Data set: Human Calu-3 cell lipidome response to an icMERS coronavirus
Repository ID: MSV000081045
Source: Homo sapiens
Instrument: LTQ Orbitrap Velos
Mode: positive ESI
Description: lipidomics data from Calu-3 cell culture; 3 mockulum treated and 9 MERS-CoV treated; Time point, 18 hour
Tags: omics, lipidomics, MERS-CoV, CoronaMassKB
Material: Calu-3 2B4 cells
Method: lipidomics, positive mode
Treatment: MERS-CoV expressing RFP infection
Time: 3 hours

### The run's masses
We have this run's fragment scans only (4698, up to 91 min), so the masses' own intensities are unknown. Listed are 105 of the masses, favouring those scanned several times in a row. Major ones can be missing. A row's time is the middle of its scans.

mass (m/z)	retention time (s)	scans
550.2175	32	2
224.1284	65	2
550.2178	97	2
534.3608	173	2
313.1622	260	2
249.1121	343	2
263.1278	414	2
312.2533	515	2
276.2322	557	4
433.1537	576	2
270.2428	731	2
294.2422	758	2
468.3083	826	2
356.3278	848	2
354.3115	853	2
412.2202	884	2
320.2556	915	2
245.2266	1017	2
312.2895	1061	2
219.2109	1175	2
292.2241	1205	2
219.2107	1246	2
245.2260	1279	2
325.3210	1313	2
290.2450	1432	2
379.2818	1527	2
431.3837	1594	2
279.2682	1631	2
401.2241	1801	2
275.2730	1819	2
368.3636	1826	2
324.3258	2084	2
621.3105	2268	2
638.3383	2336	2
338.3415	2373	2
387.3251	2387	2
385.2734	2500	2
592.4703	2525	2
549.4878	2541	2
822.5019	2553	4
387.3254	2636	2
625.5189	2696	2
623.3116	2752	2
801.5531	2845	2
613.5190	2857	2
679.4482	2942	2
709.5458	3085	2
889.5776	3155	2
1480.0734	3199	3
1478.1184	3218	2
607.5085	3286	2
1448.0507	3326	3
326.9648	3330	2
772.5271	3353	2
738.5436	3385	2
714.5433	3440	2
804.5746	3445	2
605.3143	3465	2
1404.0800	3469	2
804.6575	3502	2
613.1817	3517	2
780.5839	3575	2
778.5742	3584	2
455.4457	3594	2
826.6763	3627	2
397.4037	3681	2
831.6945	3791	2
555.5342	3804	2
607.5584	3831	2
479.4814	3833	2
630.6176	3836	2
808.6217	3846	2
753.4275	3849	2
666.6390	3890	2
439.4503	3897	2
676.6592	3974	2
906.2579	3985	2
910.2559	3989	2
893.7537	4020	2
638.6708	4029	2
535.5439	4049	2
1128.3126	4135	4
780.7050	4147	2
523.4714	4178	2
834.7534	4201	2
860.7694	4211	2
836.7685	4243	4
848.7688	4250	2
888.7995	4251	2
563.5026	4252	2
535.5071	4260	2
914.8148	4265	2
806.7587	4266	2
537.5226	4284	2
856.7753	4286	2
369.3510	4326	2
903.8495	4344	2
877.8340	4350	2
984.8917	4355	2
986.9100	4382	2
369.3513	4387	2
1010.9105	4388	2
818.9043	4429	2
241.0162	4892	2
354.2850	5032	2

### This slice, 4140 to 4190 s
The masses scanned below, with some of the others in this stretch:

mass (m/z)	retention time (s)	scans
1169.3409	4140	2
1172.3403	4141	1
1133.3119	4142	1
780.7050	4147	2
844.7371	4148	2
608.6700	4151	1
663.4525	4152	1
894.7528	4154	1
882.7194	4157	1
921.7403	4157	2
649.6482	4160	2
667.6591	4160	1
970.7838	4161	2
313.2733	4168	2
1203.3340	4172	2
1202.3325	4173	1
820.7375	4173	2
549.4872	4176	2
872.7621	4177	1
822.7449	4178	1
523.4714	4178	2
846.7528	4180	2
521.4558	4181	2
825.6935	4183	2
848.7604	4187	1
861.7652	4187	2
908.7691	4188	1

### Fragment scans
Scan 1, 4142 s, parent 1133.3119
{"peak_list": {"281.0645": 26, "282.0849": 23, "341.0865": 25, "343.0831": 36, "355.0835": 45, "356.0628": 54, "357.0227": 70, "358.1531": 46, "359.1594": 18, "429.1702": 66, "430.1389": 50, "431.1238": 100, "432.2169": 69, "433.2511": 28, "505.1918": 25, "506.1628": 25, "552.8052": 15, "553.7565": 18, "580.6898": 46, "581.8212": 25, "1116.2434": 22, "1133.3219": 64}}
Likely siloxane background ion. This scan alone may not settle the call. Confidence 0.93.

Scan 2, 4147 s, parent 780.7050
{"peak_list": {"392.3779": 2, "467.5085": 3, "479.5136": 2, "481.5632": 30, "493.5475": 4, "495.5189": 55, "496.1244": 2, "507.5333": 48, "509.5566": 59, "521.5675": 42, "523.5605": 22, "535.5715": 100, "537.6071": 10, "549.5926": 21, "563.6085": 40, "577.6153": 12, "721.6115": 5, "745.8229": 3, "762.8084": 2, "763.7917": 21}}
The ion is C48H94NO6+. This scan alone may not settle the call.

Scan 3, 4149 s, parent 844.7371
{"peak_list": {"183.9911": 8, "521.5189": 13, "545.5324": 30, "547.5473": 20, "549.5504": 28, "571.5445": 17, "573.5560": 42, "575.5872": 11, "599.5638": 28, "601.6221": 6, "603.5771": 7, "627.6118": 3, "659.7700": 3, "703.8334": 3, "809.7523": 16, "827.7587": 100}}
Ion formula probably C53H98NO6+.

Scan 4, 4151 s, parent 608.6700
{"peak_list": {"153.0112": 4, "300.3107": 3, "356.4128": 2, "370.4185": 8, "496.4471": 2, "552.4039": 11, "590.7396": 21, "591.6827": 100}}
Likely inorganic or metal-containing ion. Confidence 0.80.

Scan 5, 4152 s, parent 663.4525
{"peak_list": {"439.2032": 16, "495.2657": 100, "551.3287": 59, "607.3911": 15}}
[M+H]+ of C42H63O4P; probably Tris(2,4-di-tert-butylphenyl)phosphate, CC(C)(C)c1ccc(OP(=O)(Oc2ccc(C(C)(C)C)cc2C(C)(C)C)Oc2ccc(C(C)(C)C)cc2C(C)(C)C)c(C(C)(C)C)c1 or a near isomer. Confidence 0.75. Class: Organic phosphoric acids and derivatives.
Annotated peaks:
  439.2032 C26H32O4P+
  495.2657 C30H40O4P+ (loss of C12H24)
  551.3287 C34H48O4P+ (loss of C8H16)
  607.3911 C38H56O4P+ (loss of C4H8)
Ranked candidates for C42H63O4P [M+H]+:
  Tris(2,4-di-tert-butylphenyl)phosphate, CC(C)(C)c1ccc(OP(=O)(Oc2ccc(C(C)(C)C)cc2C(C)(C)C)Oc2ccc(C(C)(C)C)cc2C(C)(C)C)c(C(C)(C)C)c1, p=0.40
  tris(3,5-ditert-butylphenyl) phosphate, CC(C)(C)c1cc(OP(=O)(Oc2cc(C(C)(C)C)cc(C(C)(C)C)c2)Oc2cc(C(C)(C)C)cc(C(C)(C)C)c2)cc(C(C)(C)C)c1, p=0.04
  none of these, p=0.56

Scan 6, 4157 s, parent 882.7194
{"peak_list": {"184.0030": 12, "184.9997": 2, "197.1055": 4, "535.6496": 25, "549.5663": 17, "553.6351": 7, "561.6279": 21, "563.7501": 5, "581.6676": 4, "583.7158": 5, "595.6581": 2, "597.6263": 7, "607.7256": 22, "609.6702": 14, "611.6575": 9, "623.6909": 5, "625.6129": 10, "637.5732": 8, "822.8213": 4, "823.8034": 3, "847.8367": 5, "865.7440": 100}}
Ion formula probably C50H100NNaO7P+. The selected precursor is its M+2 isotope peak.

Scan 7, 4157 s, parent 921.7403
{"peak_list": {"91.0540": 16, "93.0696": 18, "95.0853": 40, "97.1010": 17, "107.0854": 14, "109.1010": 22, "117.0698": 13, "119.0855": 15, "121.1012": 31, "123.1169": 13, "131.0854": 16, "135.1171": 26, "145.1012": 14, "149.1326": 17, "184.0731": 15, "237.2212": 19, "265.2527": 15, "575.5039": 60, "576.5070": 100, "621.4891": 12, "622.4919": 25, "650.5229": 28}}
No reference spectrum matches. No formula scored well. Small ions: 149.1326 C11H17+, 145.1012 C11H13+, 135.1171 C10H15+, 131.0854 C10H11+, 123.1169 C9H15+, 121.1012 C9H13+, 119.0855 C9H11+, 117.0698 C9H9+, 109.1010 C8H13+, 107.0854 C8H11+, 97.1010 C7H13+, 95.0853 C7H11+, 93.0696 C7H9+, 91.0540 C7H7+.

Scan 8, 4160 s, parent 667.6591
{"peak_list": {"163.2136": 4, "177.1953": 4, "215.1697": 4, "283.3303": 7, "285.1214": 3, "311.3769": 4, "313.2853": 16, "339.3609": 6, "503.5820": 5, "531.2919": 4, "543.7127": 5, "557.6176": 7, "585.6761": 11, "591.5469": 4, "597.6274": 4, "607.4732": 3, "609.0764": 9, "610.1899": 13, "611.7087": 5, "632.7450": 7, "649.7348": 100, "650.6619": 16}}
Ion formula probably C43H87O4+. This scan alone may not settle the call.

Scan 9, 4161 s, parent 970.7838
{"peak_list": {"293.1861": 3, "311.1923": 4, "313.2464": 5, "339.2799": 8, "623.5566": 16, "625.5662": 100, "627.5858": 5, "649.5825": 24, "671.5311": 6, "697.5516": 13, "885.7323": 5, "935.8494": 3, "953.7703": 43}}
Ion formula probably C63H104NO6+. This scan alone may not settle the call. Confidence 0.73.
Annotated peaks:
  623.5566 C46H71+
  627.5858 C46H75+
  885.7323 C59H97O5+ (loss of C4H7NO)

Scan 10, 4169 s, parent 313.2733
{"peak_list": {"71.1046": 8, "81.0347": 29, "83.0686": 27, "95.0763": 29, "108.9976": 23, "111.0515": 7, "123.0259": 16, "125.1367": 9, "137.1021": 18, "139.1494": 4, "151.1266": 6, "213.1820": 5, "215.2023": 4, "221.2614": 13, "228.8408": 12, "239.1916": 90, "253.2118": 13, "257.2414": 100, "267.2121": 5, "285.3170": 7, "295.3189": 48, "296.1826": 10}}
Ion formula probably C19H37O3+.

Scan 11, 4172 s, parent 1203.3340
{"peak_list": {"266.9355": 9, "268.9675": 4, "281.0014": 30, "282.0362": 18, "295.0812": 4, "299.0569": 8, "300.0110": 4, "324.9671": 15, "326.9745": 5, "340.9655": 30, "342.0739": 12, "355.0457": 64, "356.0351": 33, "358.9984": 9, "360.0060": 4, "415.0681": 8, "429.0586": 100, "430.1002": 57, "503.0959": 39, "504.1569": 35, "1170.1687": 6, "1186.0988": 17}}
Likely siloxane background ion. This scan alone may not settle the call. Confidence 0.93.

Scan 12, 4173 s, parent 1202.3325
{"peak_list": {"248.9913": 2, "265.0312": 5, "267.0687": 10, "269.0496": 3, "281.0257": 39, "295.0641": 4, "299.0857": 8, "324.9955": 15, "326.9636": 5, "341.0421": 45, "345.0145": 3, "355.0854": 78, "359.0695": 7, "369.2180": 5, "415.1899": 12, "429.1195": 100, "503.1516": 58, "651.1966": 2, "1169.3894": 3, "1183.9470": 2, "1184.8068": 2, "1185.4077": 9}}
Likely siloxane background ion. This scan alone may not settle the call. Confidence 0.93.

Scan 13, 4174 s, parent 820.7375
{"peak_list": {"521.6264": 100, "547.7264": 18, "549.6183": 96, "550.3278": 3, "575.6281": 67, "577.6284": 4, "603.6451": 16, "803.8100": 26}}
Ion formula probably C51H98NO6+. This scan alone may not settle the call.

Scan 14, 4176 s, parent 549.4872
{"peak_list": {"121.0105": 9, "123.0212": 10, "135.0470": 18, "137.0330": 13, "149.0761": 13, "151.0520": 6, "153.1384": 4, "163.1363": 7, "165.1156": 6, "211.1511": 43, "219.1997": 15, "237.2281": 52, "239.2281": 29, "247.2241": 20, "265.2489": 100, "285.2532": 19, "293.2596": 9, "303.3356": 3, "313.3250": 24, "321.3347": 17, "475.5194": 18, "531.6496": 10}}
The ion is C35H65O4+. This scan alone may not settle the call.

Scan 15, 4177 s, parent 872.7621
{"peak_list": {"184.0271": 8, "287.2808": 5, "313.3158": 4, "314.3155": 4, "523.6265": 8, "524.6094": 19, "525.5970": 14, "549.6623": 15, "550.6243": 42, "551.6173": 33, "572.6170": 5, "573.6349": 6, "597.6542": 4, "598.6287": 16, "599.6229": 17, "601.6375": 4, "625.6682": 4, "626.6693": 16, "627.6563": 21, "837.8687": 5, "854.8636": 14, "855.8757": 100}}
Ion formula probably C55H100NO6+. The selected precursor is its M+2 isotope peak.

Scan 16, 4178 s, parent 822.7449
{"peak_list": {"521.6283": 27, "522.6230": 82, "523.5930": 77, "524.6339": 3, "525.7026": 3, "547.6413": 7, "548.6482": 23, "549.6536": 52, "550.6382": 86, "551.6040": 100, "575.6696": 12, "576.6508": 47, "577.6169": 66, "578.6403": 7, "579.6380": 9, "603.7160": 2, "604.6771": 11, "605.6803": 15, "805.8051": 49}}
Ion formula probably C51H98NO6+. The selected precursor is its M+2 isotope peak.

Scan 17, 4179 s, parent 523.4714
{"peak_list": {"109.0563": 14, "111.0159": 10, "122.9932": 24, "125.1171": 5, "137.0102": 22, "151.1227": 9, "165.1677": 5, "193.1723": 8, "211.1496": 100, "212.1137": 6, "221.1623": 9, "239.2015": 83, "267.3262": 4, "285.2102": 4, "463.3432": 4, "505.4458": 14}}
The ion is C33H63O4+. This scan alone may not settle the call.

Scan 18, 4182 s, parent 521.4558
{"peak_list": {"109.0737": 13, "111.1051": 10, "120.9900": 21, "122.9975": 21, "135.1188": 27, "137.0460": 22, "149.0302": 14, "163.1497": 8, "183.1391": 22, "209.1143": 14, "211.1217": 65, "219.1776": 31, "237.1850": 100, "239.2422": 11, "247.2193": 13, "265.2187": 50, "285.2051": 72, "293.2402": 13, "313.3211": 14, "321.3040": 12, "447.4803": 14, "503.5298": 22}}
The ion is C33H61O4+.

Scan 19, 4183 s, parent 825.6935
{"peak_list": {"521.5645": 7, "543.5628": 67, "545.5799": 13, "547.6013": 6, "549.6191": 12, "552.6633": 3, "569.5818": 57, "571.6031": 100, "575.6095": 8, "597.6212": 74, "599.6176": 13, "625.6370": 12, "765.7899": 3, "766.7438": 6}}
Ion formula probably C51H94NaO6+. This scan alone may not settle the call.

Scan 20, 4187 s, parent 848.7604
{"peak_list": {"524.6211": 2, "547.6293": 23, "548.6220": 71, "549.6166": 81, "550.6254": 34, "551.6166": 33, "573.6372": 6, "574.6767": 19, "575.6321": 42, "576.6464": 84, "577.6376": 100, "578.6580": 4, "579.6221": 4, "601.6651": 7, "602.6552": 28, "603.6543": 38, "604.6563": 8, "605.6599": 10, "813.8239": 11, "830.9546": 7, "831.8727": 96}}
The ion is C53H100NO6+. The selected precursor is its M+2 isotope peak.

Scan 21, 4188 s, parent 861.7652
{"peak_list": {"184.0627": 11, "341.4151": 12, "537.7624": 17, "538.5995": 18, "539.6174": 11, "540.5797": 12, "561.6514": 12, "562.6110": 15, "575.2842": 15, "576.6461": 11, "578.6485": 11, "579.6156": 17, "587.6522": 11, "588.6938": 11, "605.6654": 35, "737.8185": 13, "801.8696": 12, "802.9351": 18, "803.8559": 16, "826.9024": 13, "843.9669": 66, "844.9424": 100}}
Ion formula probably C53H101N2O6+. Another ion of the same compound would help confirm this.

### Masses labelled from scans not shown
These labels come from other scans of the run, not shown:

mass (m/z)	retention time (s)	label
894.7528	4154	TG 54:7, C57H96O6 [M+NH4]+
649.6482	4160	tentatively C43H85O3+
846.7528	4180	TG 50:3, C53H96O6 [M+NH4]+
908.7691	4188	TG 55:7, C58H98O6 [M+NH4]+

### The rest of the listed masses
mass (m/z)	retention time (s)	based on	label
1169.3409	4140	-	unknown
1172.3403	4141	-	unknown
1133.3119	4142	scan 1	probably a siloxane background ion
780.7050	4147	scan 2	probably C48H94NO6+
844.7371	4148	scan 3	tentatively C53H98NO6+
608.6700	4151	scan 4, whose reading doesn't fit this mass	unknown
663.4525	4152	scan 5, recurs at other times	likely Tris(2,4-di-tert-butylphenyl)phosphate or an isomer, C42H63O4P [M+H]+, usually a lab contaminant (perhaps background, or a peak's tail)
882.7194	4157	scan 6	perhaps an isotope peak of C50H100NNaO7P+
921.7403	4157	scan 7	unknown
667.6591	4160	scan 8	tentatively C43H87O4+
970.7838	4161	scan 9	tentatively C63H104NO6+
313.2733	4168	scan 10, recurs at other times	tentatively C19H37O3+ (perhaps background, or a peak's tail)
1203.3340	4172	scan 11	probably a siloxane background ion
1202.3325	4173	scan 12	probably a siloxane background ion
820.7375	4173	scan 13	tentatively C51H98NO6+
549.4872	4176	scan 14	probably C35H65O4+
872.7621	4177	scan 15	perhaps an isotope peak of C55H100NO6+
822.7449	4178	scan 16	perhaps an isotope peak of C51H98NO6+
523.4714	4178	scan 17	probably C33H63O4+
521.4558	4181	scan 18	probably C33H61O4+
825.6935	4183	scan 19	tentatively C51H94NaO6+
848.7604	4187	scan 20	perhaps an isotope peak of C53H100NO6+
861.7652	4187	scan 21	tentatively C53H101N2O6+